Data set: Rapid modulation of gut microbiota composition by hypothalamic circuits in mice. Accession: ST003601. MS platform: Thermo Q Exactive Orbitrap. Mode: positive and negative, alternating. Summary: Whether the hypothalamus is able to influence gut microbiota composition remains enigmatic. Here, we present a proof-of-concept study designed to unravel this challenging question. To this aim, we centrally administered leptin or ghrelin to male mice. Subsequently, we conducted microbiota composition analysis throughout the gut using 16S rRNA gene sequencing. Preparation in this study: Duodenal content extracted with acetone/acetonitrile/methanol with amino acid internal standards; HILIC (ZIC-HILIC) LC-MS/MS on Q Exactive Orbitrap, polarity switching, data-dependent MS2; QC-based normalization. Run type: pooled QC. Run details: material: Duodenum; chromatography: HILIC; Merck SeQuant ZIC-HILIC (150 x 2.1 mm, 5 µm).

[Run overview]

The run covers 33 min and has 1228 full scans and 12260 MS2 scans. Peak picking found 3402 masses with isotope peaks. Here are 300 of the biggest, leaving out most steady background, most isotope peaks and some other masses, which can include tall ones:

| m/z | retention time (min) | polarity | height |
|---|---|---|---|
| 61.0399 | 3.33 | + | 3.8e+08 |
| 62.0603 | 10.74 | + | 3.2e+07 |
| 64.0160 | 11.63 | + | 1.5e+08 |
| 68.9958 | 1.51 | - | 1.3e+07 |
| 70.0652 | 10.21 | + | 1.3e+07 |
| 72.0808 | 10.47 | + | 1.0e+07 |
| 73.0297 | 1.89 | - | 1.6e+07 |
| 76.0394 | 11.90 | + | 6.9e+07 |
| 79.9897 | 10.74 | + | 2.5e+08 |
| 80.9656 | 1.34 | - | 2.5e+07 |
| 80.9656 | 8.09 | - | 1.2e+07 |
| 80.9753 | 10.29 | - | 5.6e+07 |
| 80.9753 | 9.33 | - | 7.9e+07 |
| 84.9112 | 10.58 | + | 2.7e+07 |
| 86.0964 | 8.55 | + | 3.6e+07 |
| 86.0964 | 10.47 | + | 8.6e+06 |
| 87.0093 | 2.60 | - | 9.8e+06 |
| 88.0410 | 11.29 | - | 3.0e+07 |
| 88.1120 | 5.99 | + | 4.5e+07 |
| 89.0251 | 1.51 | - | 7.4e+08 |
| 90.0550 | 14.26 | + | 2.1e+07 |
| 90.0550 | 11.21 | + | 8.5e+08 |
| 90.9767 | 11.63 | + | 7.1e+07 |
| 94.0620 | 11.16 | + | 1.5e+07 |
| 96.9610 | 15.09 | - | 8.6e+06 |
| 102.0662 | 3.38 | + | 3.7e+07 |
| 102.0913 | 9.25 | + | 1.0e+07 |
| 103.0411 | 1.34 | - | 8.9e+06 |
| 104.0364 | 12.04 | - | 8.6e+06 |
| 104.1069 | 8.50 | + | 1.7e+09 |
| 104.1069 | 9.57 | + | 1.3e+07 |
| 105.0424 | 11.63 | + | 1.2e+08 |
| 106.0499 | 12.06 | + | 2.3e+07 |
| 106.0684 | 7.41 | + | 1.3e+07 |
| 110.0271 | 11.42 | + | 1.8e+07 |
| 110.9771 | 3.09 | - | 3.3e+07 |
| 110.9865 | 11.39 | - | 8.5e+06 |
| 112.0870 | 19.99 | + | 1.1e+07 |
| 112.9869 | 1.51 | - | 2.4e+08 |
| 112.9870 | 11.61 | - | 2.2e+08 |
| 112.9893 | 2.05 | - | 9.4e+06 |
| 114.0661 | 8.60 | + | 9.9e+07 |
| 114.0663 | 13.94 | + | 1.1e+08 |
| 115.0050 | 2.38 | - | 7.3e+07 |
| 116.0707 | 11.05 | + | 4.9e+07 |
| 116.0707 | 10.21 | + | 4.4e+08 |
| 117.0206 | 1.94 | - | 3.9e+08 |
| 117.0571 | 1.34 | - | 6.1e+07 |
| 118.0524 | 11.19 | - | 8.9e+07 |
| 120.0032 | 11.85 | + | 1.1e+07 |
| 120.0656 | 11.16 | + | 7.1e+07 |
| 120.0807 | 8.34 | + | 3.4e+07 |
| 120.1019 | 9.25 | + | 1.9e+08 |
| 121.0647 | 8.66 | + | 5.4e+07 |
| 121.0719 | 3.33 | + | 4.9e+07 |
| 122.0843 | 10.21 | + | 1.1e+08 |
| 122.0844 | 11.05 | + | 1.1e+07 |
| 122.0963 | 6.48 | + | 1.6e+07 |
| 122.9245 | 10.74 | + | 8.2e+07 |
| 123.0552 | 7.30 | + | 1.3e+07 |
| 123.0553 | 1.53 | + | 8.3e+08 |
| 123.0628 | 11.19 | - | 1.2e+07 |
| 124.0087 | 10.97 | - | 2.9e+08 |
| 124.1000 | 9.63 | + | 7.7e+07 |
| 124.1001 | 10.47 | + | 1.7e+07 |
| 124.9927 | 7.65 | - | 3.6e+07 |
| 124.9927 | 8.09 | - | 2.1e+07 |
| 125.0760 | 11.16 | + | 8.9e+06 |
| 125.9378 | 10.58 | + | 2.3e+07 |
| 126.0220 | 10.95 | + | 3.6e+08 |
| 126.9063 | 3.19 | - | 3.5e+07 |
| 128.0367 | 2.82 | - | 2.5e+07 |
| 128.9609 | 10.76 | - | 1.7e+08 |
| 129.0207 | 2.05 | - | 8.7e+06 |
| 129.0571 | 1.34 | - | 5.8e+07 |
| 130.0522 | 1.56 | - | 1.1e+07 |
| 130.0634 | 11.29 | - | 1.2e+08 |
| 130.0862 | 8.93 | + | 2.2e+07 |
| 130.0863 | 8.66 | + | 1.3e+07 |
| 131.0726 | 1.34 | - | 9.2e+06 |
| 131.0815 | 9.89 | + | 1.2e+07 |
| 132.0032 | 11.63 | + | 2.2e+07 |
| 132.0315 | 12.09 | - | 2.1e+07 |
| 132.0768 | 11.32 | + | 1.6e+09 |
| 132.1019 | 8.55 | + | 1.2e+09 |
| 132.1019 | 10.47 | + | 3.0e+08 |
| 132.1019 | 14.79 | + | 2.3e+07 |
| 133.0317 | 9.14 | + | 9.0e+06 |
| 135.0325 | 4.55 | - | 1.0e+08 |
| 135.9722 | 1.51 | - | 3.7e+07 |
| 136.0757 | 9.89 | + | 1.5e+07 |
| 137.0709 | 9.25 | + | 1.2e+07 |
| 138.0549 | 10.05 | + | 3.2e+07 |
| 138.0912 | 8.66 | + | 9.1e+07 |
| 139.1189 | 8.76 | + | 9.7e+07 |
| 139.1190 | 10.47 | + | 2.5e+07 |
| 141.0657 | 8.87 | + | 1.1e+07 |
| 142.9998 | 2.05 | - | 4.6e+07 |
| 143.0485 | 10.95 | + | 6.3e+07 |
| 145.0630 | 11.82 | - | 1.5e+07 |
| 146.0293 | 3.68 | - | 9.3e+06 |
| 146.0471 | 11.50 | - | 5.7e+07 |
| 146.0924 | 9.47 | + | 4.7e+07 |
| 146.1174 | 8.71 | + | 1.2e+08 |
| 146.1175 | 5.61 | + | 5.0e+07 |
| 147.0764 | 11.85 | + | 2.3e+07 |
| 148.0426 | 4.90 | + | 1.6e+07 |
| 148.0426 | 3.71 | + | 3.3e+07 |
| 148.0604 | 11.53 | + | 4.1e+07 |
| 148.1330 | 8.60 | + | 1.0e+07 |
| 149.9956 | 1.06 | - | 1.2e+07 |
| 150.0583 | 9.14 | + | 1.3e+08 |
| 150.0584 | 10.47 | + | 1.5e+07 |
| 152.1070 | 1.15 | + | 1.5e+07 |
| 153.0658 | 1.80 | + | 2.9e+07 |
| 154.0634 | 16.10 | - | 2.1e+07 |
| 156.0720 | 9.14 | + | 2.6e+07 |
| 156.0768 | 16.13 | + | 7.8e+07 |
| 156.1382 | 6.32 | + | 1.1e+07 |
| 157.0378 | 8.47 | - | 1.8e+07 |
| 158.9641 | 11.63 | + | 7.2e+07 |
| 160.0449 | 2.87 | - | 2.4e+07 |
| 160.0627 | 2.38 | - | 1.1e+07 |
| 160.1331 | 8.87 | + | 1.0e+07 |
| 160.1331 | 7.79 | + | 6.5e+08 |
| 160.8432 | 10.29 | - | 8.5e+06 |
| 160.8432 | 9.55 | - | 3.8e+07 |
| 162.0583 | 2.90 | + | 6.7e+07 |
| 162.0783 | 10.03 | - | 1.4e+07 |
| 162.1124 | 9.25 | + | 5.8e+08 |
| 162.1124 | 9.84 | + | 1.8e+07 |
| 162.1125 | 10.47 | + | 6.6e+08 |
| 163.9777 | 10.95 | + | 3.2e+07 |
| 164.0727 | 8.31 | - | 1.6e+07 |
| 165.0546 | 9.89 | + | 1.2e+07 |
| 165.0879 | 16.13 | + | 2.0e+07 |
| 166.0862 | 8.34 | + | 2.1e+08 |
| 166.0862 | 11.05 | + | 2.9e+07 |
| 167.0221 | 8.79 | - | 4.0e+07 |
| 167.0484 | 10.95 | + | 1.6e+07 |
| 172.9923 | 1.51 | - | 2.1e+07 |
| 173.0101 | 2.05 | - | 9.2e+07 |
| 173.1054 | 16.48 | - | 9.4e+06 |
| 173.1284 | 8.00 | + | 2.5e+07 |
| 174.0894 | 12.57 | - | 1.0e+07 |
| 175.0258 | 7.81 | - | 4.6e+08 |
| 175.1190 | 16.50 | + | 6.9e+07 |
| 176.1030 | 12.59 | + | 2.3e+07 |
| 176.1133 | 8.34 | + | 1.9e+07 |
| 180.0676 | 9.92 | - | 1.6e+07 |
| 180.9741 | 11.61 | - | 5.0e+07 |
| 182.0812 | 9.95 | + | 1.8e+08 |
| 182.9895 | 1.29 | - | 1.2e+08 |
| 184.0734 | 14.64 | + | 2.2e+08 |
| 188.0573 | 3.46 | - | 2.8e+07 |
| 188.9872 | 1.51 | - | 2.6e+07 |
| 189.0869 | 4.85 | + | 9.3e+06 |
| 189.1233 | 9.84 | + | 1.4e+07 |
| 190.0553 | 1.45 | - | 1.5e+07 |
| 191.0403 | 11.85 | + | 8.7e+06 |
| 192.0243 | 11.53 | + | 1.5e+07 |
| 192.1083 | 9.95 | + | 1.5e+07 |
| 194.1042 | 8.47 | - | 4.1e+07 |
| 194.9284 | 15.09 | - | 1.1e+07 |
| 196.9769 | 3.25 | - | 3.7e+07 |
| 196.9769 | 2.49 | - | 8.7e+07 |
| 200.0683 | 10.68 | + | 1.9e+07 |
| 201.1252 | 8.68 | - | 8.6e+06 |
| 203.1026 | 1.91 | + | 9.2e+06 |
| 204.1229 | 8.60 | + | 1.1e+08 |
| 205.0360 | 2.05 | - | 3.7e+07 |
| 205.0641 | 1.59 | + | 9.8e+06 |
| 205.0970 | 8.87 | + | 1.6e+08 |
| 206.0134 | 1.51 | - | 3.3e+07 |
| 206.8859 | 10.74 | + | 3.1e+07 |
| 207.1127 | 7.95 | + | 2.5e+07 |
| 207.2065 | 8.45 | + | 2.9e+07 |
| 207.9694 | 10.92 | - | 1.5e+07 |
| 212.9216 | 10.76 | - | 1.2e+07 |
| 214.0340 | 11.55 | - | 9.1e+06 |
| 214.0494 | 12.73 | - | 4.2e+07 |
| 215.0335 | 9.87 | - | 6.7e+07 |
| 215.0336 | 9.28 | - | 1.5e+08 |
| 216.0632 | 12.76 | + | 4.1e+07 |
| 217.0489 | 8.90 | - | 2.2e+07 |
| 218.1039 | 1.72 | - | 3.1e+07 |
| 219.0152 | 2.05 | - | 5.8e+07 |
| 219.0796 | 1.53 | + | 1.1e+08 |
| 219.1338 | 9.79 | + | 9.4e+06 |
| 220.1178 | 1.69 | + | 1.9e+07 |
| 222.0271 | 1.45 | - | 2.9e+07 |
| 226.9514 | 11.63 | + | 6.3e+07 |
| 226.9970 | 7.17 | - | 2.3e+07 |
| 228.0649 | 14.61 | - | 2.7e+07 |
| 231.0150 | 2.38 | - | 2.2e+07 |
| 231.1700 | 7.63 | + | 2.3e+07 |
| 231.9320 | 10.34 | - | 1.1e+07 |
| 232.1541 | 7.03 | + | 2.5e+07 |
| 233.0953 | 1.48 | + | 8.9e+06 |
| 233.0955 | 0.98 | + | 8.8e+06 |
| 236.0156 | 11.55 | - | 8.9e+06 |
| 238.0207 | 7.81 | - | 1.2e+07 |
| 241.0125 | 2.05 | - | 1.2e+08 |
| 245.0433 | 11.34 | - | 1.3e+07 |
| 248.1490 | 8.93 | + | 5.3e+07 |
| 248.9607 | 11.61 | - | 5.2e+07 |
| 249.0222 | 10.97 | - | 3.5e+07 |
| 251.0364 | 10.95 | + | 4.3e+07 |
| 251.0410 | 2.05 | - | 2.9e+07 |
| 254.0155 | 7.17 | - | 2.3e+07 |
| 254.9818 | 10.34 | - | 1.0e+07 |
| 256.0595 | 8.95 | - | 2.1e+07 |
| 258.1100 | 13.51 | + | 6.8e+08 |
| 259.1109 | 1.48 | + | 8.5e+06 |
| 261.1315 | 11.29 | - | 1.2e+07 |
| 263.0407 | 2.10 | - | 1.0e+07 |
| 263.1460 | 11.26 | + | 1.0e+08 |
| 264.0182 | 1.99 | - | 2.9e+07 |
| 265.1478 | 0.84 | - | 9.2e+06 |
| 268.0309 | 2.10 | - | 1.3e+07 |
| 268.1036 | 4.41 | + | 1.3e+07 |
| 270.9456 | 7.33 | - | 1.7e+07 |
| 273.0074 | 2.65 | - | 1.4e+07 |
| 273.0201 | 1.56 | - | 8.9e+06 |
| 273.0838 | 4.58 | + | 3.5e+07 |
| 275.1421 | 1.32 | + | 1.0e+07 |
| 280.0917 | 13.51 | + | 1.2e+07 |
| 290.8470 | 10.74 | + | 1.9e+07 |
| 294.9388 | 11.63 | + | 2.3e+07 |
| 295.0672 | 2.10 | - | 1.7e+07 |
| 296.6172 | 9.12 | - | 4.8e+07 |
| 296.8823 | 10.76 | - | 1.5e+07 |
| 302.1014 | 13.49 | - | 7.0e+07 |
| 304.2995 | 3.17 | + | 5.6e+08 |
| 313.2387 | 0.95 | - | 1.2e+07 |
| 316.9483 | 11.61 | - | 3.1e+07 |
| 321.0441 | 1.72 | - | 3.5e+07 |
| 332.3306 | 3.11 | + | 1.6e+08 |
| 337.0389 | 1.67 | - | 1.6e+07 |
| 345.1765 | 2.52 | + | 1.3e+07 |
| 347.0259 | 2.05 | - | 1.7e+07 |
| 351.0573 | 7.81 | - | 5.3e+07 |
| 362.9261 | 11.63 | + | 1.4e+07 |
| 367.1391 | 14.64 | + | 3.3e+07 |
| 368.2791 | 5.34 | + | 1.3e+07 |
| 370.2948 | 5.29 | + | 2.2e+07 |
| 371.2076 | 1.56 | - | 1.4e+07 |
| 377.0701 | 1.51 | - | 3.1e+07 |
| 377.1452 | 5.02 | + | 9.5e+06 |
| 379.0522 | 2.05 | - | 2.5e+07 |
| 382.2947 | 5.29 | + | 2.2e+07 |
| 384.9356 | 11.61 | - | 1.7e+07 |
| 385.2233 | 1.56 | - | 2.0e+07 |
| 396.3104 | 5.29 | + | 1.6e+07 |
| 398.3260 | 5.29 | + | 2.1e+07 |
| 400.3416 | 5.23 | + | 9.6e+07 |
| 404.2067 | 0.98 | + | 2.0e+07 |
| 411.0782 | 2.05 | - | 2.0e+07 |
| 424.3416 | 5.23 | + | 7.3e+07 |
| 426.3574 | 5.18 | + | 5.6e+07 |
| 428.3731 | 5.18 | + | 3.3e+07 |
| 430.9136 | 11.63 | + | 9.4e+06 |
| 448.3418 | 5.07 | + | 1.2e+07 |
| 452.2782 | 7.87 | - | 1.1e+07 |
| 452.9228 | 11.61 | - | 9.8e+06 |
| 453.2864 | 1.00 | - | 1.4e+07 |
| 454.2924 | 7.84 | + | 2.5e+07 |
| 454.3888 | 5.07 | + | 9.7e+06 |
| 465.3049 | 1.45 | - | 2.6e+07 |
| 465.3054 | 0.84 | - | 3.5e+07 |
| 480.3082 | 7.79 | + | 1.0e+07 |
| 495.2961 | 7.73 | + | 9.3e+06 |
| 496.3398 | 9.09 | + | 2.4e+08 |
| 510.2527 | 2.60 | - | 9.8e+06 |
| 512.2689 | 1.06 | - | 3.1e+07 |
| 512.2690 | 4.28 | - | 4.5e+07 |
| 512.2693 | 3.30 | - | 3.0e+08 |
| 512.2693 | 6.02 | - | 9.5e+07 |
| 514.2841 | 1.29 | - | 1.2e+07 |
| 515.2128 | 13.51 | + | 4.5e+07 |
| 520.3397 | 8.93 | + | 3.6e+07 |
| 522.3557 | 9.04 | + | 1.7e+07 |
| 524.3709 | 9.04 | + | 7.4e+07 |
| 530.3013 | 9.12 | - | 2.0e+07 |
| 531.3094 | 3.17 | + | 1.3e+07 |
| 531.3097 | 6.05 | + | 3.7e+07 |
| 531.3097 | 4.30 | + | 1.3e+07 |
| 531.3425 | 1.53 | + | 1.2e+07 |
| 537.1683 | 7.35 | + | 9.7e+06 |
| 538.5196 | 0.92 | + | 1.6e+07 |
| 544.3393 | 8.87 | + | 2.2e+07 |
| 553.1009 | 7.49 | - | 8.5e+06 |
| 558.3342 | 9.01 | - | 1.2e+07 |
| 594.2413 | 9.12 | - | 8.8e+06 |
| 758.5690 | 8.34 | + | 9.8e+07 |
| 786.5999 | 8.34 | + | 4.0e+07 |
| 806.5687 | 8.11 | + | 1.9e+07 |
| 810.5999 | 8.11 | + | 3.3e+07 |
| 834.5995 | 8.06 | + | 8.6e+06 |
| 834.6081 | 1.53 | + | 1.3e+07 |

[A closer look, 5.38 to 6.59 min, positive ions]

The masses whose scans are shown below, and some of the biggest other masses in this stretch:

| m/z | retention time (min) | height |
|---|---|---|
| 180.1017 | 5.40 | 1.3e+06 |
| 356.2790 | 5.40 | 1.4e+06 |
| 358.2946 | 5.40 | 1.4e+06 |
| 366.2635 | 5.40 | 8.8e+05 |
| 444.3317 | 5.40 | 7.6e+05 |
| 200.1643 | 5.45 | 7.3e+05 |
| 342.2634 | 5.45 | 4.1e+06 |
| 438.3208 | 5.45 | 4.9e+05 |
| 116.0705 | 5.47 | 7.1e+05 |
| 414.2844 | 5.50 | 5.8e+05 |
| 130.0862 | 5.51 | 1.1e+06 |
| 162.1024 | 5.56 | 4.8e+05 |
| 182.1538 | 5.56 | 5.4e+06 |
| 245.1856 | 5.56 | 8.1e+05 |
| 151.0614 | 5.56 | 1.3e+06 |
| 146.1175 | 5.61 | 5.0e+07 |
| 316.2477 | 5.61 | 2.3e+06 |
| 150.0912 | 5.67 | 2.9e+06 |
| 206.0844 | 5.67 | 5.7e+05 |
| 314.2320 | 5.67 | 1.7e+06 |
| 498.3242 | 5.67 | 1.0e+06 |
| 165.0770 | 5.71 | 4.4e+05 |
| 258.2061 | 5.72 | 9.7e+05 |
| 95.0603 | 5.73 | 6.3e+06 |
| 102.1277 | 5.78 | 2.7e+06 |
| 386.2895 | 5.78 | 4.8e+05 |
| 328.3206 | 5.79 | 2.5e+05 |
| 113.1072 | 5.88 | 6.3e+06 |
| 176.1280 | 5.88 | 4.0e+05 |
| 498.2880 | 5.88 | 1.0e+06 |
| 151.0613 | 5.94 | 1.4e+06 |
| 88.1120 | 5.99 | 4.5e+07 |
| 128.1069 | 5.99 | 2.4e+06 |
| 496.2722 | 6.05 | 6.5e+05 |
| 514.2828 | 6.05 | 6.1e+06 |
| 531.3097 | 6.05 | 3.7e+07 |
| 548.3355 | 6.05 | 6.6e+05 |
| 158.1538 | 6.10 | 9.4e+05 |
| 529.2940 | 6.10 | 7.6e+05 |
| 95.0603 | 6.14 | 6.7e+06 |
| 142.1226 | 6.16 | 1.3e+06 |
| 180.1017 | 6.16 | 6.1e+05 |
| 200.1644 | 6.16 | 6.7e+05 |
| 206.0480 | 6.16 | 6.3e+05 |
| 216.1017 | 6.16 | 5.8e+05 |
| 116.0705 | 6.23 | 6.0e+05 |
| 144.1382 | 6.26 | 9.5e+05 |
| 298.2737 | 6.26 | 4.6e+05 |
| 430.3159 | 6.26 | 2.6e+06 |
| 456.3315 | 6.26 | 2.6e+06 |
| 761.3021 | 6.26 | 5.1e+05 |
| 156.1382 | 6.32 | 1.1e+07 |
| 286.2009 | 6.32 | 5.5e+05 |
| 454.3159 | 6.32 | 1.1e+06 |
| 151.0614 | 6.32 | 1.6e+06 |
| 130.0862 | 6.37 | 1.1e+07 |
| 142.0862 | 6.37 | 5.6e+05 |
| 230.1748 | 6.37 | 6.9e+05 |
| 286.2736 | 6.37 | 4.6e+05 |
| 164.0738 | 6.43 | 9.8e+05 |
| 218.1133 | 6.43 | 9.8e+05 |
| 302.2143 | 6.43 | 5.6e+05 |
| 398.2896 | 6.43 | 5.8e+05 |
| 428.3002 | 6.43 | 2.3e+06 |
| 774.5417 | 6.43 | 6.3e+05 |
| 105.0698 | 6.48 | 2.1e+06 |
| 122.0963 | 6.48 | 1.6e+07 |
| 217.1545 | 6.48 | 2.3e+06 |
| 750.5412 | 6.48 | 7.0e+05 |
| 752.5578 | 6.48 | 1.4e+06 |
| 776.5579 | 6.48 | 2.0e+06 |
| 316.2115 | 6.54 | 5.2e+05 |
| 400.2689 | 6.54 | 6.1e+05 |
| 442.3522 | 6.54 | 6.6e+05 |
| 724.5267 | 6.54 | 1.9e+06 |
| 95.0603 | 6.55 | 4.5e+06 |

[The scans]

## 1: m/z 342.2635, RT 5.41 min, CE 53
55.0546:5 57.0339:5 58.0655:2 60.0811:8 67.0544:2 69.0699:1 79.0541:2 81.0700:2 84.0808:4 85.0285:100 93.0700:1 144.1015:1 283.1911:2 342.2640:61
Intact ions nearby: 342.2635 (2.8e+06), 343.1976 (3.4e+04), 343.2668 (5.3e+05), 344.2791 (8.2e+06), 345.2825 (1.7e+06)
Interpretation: [M+H]+ of CAR 12:1, C19H35NO4 (rule-based lipid annotation).
Assigned peaks:
342.2640 C19H36NO4+ precursor
85.0285 C4H5O2+
60.0811 C3H10N+
57.0339 C3H5O+
55.0546 C4H7+

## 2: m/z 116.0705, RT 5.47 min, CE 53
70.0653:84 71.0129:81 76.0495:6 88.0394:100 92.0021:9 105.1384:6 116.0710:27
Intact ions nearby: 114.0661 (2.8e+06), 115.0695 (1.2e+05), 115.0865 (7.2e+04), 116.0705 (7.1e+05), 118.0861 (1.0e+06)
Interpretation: Likely formula C5H9NO2 ([M+H]+, ion C5H10NO2+). (p = 0.97).
Assigned peaks:
116.0710 C5H10NO2+ precursor
88.0394 C3H6NO2+
71.0129 C3H3O2+
70.0653 C4H8N+

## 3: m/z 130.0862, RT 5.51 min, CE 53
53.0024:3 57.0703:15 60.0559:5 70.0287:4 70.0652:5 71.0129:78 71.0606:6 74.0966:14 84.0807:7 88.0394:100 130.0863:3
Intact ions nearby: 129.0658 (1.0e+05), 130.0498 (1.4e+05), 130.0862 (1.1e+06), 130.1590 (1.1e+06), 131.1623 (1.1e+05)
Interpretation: Likely formula C6H11NO2 ([M+H]+, ion C6H12NO2+). (p = 0.95).
Possible structures for C6H11NO2 [M+H]+ (probability):
0.09 CC(C)NC(=O)C=CO (in silico)
0.03 3-propoxyprop-2-enamide, CCCOC=CC(N)=O
0.03 3-hydroxy-N-propylprop-2-enamide, CCCNC(=O)C=CO
0.85 other
Assigned peaks:
130.0863 C6H12NO2+ precursor
88.0394 C3H6NO2+
84.0807 C5H10N+
74.0966 C4H12N+
71.0129 C3H3O2+
70.0652 C4H8N+
57.0703 C4H9+

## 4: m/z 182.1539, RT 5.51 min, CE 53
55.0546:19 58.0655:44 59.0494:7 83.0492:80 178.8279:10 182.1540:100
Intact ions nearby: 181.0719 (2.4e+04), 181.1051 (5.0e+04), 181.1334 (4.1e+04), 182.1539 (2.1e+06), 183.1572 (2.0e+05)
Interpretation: The ion is C11H20NO+. (p = 0.99).
Assigned peaks:
182.1540 C11H20NO+ precursor
83.0492 C5H7O+
59.0494 C3H7O+
58.0655 C3H8N+
55.0546 C4H7+

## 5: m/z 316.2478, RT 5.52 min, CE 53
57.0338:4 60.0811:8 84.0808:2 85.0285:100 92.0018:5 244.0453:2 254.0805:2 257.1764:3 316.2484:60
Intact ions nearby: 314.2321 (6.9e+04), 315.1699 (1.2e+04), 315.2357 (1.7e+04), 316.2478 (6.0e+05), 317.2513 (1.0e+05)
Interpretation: Lipid: CAR 10:0 (C17H33NO4, [M+H]+).
Assigned peaks:
316.2484 C17H34NO4+ precursor
85.0285 C4H5O2+
60.0811 C3H10N+
57.0338 C3H5O+

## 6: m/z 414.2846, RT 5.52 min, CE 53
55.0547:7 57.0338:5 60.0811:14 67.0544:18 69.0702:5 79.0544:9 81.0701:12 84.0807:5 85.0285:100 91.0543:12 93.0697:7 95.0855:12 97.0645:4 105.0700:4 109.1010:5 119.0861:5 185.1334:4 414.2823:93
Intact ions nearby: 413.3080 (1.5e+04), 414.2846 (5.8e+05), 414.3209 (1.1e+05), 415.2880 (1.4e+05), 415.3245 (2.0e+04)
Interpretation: CAR 15:2;O2, C22H39NO6, [M+H]+; acylcarnitine by its class-specific fragments. Only the carbons, unsaturation and extra oxygens of the chain are known.
Assigned peaks:
414.2823 C22H40NO6+ precursor
185.1334 C14H17+
119.0861 C9H11+
109.1010 C8H13+
105.0700 C8H9+
97.0645 C6H9O+
95.0855 C7H11+
93.0697 C7H9+
91.0543 C7H7+
85.0285 C4H5O2+
84.0807 C5H10N+
81.0701 C6H9+
79.0544 C6H7+
69.0702 C5H9+
67.0544 C5H7+
60.0811 C3H10N+
57.0338 C3H5O+
55.0547 C4H7+

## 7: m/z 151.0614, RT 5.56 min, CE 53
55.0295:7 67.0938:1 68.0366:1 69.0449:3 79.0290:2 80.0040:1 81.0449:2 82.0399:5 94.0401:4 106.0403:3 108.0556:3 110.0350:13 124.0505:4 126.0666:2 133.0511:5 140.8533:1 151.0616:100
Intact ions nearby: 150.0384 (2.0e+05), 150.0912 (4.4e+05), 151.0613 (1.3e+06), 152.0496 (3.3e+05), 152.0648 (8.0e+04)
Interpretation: Level 3: related to the [M+H]+ ion of Hypoxanthine, O=c1[nH]cnc2[nH]cnc12, with +CH2 (+14.0157 Da). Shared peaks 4, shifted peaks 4. That gives C6H6N4O ([M+H]+). The scaffold is a hypothesis.
Assigned peaks:
151.0616 C6H7N4O+ precursor
133.0511 C6H5N4+
124.0505 C5H6N3O+
110.0350 C4H4N3O+
108.0556 C5H6N3+
106.0403 C5H4N3+
94.0401 C4H4N3+
82.0399 C3H4N3+
81.0449 C4H5N2+
79.0290 C4H3N2+
69.0449 C3H5N2+
55.0295 C2H3N2+

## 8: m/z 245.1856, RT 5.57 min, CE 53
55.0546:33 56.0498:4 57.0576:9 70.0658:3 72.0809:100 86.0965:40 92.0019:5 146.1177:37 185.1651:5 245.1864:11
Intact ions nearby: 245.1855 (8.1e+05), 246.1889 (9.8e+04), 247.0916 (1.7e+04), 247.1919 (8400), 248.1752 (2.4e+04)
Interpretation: Likely formula C12H24N2O3 ([M+H]+, ion C12H25N2O3+). (p = 0.98). Class: Carboxylic acids and derivatives.
Assigned peaks:
245.1864 C12H25N2O3+ precursor
185.1651 C10H21N2O+
146.1177 C7H16NO2+
86.0965 C5H12N+
72.0809 C4H10N+
56.0498 C3H6N+
55.0546 C4H7+

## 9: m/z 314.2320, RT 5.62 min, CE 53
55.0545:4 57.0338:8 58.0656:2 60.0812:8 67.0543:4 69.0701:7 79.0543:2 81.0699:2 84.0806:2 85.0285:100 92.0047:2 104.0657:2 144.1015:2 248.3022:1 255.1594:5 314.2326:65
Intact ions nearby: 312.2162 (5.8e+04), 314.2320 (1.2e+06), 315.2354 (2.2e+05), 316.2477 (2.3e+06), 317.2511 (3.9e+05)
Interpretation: acylcarnitine; CAR 10:1; C17H31NO4; [M+H]+.
Assigned peaks:
314.2326 C17H32NO4+ precursor
255.1594 C14H23O4+
85.0285 C4H5O2+
69.0701 C5H9+
67.0543 C5H7+
60.0812 C3H10N+
57.0338 C3H5O+

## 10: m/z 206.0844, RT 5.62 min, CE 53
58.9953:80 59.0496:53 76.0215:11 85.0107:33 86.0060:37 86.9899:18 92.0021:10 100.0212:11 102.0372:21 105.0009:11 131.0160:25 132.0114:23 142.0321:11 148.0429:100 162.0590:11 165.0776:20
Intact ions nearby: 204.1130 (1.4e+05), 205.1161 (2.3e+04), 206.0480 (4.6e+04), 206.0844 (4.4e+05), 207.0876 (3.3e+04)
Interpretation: Likely formula C8H15NO3S ([M+H]+, ion C8H16NO3S+). (p = 0.89). Class: Carboxylic acids and derivatives.
Possible structures for C8H15NO3S [M+H]+ (probability):
0.22 CC(=O)CC(C)NC(CS)C(=O)O
0.06 CC(O)C(C)C1NC(C(=O)O)CS1 (in silico)
0.72 other
Assigned peaks:
162.0590 C6H12NO2S+
148.0429 C5H10NO2S+
142.0321 C6H8NOS+
132.0114 C4H6NO2S+
131.0160 C5H7O2S+
105.0009 C3H5O2S+
102.0372 C4H8NS+
100.0212 C4H6NS+
86.9899 C3H3OS+
86.0060 C3H4NS+
85.0107 C4H5S+
76.0215 C2H6NS+
59.0496 C3H7O+
58.9953 C2H3S+

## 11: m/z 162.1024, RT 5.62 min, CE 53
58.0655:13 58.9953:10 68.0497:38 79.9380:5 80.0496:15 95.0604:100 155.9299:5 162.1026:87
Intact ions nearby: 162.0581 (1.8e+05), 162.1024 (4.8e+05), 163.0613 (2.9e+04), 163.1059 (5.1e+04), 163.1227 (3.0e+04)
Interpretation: Likely formula C9H11N3 ([M+H]+, ion C9H12N3+). (p = 0.98).
Possible structures for C9H11N3 [M+H]+ (probability):
0.45 5-(2-pyrrol-1-ylethyl)-1H-imidazole, c1ccn(CCc2cnc[nH]2)c1
0.55 other
Assigned peaks:
162.1026 C9H12N3+ precursor
95.0604 C5H7N2+
80.0496 C5H6N+
68.0497 C4H6N+
58.0655 C3H8N+

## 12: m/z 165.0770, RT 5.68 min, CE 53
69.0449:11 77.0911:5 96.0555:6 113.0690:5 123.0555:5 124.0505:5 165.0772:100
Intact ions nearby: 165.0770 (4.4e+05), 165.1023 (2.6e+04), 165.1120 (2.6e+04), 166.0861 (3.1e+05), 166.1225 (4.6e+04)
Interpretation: The ion is C7H9N4O+. (p = 0.96). Class: Imidazopyrimidines.
Assigned peaks:
165.0772 C7H9N4O+ precursor
124.0505 C5H6N3O+
123.0555 C6H7N2O+
96.0555 C4H6N3+
69.0449 C3H5N2+

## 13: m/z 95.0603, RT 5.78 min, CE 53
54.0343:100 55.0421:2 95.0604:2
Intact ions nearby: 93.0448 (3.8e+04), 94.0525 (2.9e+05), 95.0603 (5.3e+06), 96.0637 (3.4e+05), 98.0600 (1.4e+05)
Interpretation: The ion is C5H7N2+. (p = 1.00).
Assigned peaks:
95.0604 C5H7N2+ precursor
54.0343 C3H4N+

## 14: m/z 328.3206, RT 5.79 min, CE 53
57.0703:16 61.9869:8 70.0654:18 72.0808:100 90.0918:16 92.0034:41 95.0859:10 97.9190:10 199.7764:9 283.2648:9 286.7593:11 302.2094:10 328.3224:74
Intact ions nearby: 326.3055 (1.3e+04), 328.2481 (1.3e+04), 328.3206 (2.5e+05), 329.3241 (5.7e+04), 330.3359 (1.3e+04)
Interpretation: Likely formula C20H41NO2 ([M+H]+, ion C20H42NO2+). (p = 0.94). Class: Fatty Acyls.
Possible structures for C20H41NO2 [M+H]+ (probability):
0.16 2-(dimethylamino)ethyl hexadecanoate, CCCCCCCCCCCCCCCC(=O)OCCN(C)C
0.09 1-(dimethylamino)ethyl hexadecanoate, CCCCCCCCCCCCCCCC(=O)OC(C)N(C)C
0.75 other
Assigned peaks:
328.3224 C20H42NO2+ precursor
95.0859 C7H11+
90.0918 C4H12NO+
72.0808 C4H10N+
70.0654 C4H8N+
57.0703 C4H9+

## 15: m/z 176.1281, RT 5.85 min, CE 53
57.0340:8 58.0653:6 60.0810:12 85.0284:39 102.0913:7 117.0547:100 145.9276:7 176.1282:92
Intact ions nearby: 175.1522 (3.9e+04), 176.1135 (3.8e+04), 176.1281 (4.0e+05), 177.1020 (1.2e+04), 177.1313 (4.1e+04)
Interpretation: The ion is C8H18NO3+. (p = 1.00).
Assigned peaks:
176.1282 C8H18NO3+ precursor
117.0547 C5H9O3+
102.0913 C5H12NO+
85.0284 C4H5O2+
60.0810 C3H10N+
58.0653 C3H8N+
57.0340 C3H5O+

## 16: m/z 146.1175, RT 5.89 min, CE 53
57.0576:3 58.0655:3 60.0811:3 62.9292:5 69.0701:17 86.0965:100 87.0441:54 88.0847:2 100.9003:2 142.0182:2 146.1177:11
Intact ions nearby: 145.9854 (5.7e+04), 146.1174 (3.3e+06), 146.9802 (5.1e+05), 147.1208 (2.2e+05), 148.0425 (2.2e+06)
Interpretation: The ion is C7H16NO2+. (p = 1.00). Class: Carboxylic acids and derivatives.
Assigned peaks:
146.1177 C7H16NO2+ precursor
87.0441 C4H7O2+
86.0965 C5H12N+
69.0701 C5H9+

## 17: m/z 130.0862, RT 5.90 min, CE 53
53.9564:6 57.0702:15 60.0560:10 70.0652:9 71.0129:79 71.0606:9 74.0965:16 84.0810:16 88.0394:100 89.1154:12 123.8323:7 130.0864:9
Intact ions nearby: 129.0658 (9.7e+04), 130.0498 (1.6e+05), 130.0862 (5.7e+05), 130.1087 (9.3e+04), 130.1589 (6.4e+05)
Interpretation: Likely formula C6H11NO2 ([M+H]+, ion C6H12NO2+). (p = 0.93).
Possible structures for C6H11NO2 [M+H]+ (probability):
0.09 CC(C)NC(=O)C=CO (in silico)
0.03 3-propoxyprop-2-enamide, CCCOC=CC(N)=O
0.03 3-hydroxy-N-propylprop-2-enamide, CCCNC(=O)C=CO
0.85 other
Assigned peaks:
130.0864 C6H12NO2+ precursor
88.0394 C3H6NO2+
84.0810 C5H10N+
74.0965 C4H12N+
71.0129 C3H3O2+
70.0652 C4H8N+
57.0702 C4H9+

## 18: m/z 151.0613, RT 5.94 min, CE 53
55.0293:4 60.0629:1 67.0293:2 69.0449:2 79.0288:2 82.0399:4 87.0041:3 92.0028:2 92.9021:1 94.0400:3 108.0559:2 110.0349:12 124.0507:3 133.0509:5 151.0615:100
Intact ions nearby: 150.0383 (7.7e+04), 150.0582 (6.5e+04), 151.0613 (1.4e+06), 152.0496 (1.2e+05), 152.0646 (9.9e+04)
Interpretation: The ion is C6H7N4O+. (p = 1.00).
Assigned peaks:
151.0615 C6H7N4O+ precursor
133.0509 C6H5N4+
124.0507 C5H6N3O+
110.0349 C4H4N3O+
108.0559 C5H6N3+
94.0400 C4H4N3+
82.0399 C3H4N3+
79.0288 C4H3N2+
69.0449 C3H5N2+
67.0293 C3H3N2+
55.0293 C2H3N2+

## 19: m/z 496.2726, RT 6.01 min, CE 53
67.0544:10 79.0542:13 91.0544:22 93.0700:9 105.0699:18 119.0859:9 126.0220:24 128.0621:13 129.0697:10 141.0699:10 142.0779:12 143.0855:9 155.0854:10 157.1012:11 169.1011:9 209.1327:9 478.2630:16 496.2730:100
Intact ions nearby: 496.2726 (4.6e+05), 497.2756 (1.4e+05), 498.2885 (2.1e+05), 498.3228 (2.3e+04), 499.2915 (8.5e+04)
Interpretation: Tentative composition C26H42NO6S+. Another ion of the same compound would help confirm this. (p = 0.72).
Assigned peaks:
496.2730 C26H42NO6S+ precursor
478.2630 C26H40NO5S+
209.1327 C16H17+
169.1011 C13H13+
157.1012 C12H13+
155.0854 C12H11+
143.0855 C11H11+
142.0779 C11H10+•
141.0699 C11H9+
129.0697 C10H9+
128.0621 C10H8+•
126.0220 C2H8NO3S+
119.0859 C9H11+
105.0699 C8H9+
93.0700 C7H9+
91.0544 C7H7+
79.0542 C6H7+
67.0544 C5H7+

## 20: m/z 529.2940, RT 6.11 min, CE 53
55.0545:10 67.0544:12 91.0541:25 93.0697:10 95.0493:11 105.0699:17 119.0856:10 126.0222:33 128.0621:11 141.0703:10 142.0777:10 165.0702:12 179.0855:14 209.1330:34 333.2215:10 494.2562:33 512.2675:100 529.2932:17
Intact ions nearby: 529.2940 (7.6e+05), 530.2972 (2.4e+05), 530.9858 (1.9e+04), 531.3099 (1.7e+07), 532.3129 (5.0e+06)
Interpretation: Tentative composition C26H45N2O7S+. (p = 0.52).
Assigned peaks:
529.2932 C26H45N2O7S+ precursor
512.2675 C26H42NO7S+
494.2562 C26H40NO6S+
142.0777 C11H10+•
141.0703 C11H9+
128.0621 C10H8+•
126.0222 C2H8NO3S+
119.0856 C9H11+
105.0699 C8H9+
95.0493 C6H7O+
93.0697 C7H9+
91.0541 C7H7+
67.0544 C5H7+
55.0545 C4H7+

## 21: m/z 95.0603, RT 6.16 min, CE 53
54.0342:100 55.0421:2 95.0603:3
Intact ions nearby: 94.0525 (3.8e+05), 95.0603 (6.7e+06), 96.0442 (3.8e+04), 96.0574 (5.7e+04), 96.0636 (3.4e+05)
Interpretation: The ion is C5H7N2+. (p = 1.00).
Assigned peaks:
95.0603 C5H7N2+ precursor
54.0342 C3H4N+

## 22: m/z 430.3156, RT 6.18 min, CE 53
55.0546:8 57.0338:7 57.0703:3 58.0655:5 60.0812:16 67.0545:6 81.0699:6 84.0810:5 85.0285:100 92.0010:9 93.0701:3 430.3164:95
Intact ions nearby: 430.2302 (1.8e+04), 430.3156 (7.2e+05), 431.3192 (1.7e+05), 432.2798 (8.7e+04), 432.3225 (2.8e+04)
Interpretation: Level 3: CAR 16:1;O2 | C23H43NO6 | [M+H]+.
Assigned peaks:
430.3164 C23H44NO6+ precursor
85.0285 C4H5O2+
84.0810 C5H10N+
81.0699 C6H9+
67.0545 C5H7+
60.0812 C3H10N+
58.0655 C3H8N+
57.0338 C3H5O+
55.0546 C4H7+

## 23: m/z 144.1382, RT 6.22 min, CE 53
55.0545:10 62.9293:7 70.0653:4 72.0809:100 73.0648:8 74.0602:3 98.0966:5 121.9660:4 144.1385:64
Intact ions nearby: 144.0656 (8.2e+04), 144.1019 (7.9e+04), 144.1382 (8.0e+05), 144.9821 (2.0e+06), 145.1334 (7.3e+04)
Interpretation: Likely formula C8H17NO ([M+H]+, ion C8H18NO+). (p = 0.72).
Assigned peaks:
144.1385 C8H18NO+ precursor
98.0966 C6H12N+
73.0648 C4H9O+
72.0809 C4H10N+
70.0653 C4H8N+
55.0545 C4H7+

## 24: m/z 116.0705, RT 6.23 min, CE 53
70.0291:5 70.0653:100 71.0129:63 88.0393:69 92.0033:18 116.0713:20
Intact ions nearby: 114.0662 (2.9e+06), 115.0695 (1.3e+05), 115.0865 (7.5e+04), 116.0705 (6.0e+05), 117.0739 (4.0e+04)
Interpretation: The ion is C5H10NO2+. Possibly formed in the source. (p = 1.00).
Assigned peaks:
116.0713 C5H10NO2+ precursor
88.0393 C3H6NO2+
71.0129 C3H3O2+
70.0653 C4H8N+
70.0291 C3H4NO+

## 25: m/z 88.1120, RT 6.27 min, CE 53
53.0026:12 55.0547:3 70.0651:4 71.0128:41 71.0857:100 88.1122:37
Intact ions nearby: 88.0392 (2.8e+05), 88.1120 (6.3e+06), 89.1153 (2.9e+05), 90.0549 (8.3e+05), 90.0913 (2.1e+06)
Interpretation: The ion is C5H14N+. (p = 0.93). Class: Organonitrogen compounds.
Assigned peaks:
88.1122 C5H14N+ precursor
71.0857 C5H11+

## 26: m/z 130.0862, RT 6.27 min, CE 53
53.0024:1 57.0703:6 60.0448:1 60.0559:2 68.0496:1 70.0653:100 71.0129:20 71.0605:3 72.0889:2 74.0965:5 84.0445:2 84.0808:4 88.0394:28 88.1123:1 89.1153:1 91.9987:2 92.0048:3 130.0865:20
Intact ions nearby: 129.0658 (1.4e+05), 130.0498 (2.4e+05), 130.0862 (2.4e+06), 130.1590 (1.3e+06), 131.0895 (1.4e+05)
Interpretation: The ion is C6H12NO2+. Possibly formed in the source. (p = 1.00).
Assigned peaks:
130.0865 C6H12NO2+ precursor
88.0394 C3H6NO2+
84.0808 C5H10N+
74.0965 C4H12N+
71.0129 C3H3O2+
70.0653 C4H8N+
57.0703 C4H9+

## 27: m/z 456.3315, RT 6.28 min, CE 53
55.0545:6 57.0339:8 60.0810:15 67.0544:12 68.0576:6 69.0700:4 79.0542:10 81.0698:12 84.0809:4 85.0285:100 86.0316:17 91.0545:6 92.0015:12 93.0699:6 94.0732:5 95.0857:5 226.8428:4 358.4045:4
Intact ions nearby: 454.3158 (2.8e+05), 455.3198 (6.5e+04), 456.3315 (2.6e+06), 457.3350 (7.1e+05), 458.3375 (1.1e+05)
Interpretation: Lipid: CAR 18:2;O2 (C25H45NO6, [M+H]+).
Assigned peaks:
95.0857 C7H11+
93.0699 C7H9+
91.0545 C7H7+
85.0285 C4H5O2+
84.0809 C5H10N+
81.0698 C6H9+
79.0542 C6H7+
69.0700 C5H9+
67.0544 C5H7+
60.0810 C3H10N+
57.0339 C3H5O+
55.0545 C4H7+

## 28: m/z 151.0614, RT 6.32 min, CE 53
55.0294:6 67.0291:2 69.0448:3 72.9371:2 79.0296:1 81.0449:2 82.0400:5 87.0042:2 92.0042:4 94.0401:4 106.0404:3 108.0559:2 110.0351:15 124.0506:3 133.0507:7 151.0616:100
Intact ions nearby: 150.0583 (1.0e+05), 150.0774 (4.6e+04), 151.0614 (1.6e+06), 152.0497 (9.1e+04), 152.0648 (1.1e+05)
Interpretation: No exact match. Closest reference: Hypoxanthine, O=c1[nH]cnc2[nH]cnc12 ([M+H]+ 137.0458), shifted by +14.0157 (+CH2). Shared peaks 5, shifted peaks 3. So [M+H]+ of C6H6N4O. The formula is firmer than the structure.
Assigned peaks:
151.0616 C6H7N4O+ precursor
133.0507 C6H5N4+
124.0506 C5H6N3O+
110.0351 C4H4N3O+
108.0559 C5H6N3+
106.0404 C5H4N3+
94.0401 C4H4N3+
82.0400 C3H4N3+
81.0449 C4H5N2+
79.0296 C4H3N2+
69.0448 C3H5N2+
67.0291 C3H3N2+
55.0294 C2H3N2+

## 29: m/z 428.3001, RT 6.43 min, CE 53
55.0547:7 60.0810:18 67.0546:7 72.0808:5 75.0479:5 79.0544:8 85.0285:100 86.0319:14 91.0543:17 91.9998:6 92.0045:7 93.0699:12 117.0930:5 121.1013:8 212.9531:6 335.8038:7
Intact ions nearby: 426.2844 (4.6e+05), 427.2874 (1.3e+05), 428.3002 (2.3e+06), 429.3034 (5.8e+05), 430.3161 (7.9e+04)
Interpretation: Level 3: CAR 16:2;O2 | C23H41NO6 | [M+H]+.
Assigned peaks:
121.1013 C9H13+
93.0699 C7H9+
91.0543 C7H7+
85.0285 C4H5O2+
79.0544 C6H7+
72.0808 C4H10N+
67.0546 C5H7+
60.0810 C3H10N+
55.0547 C4H7+

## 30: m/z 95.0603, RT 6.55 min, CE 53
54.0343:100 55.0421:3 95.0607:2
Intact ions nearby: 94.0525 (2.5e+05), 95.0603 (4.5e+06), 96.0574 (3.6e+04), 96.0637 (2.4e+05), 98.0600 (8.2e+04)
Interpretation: The ion is C5H7N2+. (p = 1.00).
Assigned peaks:
95.0607 C5H7N2+ precursor
54.0343 C3H4N+

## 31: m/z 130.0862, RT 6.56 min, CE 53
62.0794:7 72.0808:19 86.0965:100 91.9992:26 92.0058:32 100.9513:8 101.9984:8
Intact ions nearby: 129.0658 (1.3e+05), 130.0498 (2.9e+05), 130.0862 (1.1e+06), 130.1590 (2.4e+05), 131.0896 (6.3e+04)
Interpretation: The ion is C6H12NO2+. Possibly formed in the source. (p = 1.00).
Assigned peaks:
86.0965 C5H12N+
72.0808 C4H10N+

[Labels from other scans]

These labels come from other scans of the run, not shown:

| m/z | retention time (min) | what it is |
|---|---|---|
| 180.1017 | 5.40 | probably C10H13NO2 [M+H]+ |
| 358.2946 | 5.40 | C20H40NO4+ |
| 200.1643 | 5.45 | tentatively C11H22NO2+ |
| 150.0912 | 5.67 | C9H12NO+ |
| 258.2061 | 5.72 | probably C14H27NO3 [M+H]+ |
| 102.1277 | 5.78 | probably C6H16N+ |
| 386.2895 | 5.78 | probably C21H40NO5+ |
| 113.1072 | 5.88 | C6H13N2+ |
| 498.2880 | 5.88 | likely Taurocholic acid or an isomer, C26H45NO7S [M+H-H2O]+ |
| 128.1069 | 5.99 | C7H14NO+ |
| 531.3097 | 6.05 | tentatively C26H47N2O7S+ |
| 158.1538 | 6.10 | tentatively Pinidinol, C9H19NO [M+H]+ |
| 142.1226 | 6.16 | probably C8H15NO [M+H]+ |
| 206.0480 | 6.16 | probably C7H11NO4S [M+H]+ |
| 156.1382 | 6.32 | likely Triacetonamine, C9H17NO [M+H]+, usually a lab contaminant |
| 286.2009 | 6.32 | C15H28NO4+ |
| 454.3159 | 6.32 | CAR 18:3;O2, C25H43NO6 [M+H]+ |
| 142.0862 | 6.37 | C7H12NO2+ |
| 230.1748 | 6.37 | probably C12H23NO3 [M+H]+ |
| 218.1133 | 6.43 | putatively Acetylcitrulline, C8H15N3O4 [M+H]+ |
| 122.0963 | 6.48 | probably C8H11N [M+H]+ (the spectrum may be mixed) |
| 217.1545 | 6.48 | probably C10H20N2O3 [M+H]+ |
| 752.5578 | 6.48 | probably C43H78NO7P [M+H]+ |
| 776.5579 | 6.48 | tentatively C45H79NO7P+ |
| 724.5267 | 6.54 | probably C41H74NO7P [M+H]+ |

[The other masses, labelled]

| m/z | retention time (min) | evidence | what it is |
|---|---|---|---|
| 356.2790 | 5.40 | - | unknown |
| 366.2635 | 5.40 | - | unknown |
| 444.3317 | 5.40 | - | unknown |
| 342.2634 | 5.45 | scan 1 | CAR 12:1, C19H35NO4 [M+H]+ |
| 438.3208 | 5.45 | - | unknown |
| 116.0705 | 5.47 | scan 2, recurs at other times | probably C5H9NO2 [M+H]+ (perhaps background, or a peak's tail) |
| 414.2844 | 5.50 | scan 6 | CAR 15:2;O2, C22H39NO6 [M+H]+ |
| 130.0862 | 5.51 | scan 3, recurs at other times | probably C6H11NO2 [M+H]+ (perhaps background, or a peak's tail) |
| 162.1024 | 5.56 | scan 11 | probably C9H11N3 [M+H]+ |
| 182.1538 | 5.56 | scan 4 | C11H20NO+ |
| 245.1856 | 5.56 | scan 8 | probably C12H24N2O3 [M+H]+ |
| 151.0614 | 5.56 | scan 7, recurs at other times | probably C6H6N4O [M+H]+ (perhaps background, or a peak's tail) |
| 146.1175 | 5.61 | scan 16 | C7H16NO2+ |
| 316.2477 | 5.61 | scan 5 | CAR 10:0, C17H33NO4 [M+H]+ |
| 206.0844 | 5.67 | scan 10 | probably C8H15NO3S [M+H]+ |
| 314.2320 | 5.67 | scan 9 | CAR 10:1, C17H31NO4 [M+H]+ |
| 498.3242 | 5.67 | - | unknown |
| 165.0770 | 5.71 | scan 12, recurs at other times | C7H9N4O+ (perhaps background, or a peak's tail) |
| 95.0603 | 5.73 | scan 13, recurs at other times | C5H7N2+ (perhaps background, or a peak's tail) |
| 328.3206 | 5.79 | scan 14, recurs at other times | probably C20H41NO2 [M+H]+ (perhaps background, or a peak's tail) |
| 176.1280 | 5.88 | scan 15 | C8H18NO3+ |
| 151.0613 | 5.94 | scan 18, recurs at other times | C6H7N4O+ (perhaps background, or a peak's tail) |
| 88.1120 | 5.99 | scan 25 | C5H14N+ |
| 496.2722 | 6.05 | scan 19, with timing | probably [M+H-H2O]+ of the molecule that gives 531.3097 (tentatively C26H43NO7S) |
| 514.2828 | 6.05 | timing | probably [M+H]+ of the molecule that gives 531.3097 (tentatively C26H43NO7S) |
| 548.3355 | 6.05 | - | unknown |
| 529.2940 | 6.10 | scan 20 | tentatively C26H45N2O7S+ |
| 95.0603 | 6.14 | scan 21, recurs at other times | C5H7N2+ (perhaps background, or a peak's tail) |
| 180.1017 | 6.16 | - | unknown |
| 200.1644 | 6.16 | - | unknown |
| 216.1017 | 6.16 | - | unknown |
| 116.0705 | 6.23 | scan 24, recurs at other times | C5H10NO2+ (perhaps background, or a peak's tail) |
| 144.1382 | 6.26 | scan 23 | probably C8H17NO [M+H]+ |
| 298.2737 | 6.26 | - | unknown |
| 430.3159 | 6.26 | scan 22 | CAR 16:1;O2, C23H43NO6 [M+H]+ |
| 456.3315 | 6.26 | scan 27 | CAR 18:2;O2, C25H45NO6 [M+H]+ |
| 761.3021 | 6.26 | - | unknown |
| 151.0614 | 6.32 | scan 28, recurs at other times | probably C6H6N4O [M+H]+ (perhaps background, or a peak's tail) |
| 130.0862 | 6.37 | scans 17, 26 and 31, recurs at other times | probably C6H11NO2 [M+H]+ (perhaps background, or a peak's tail) |
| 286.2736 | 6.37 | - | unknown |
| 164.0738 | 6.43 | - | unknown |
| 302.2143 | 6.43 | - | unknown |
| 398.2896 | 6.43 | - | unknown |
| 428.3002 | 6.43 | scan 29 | CAR 16:2;O2, C23H41NO6 [M+H]+ |
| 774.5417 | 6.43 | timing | probably [M+Na]+ of the molecule that gives 752.5578 (C43H78NO7P) |
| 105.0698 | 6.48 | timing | probably [M+H-NH3]+ of the molecule that gives 122.0963 (C8H11N) |
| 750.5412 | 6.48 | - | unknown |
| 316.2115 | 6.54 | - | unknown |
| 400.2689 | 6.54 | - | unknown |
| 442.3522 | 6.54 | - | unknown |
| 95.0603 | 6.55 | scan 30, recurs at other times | C5H7N2+ (perhaps background, or a peak's tail) |

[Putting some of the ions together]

- At 6.05 min, 3 masses probably come from one molecule, C26H43NO7S: 531.3097 [M+NH4]+, 514.2828 [M+H]+ and 496.2722 [M+H-H2O]+.
- At 6.48 min, 2 masses probably come from one molecule, C8H11N: 122.0963 [M+H]+ and 105.0698 [M+H-NH3]+.
- At 6.48 min, 2 masses probably come from one molecule, C43H78NO7P: 752.5578 [M+H]+ and 774.5417 [M+Na]+.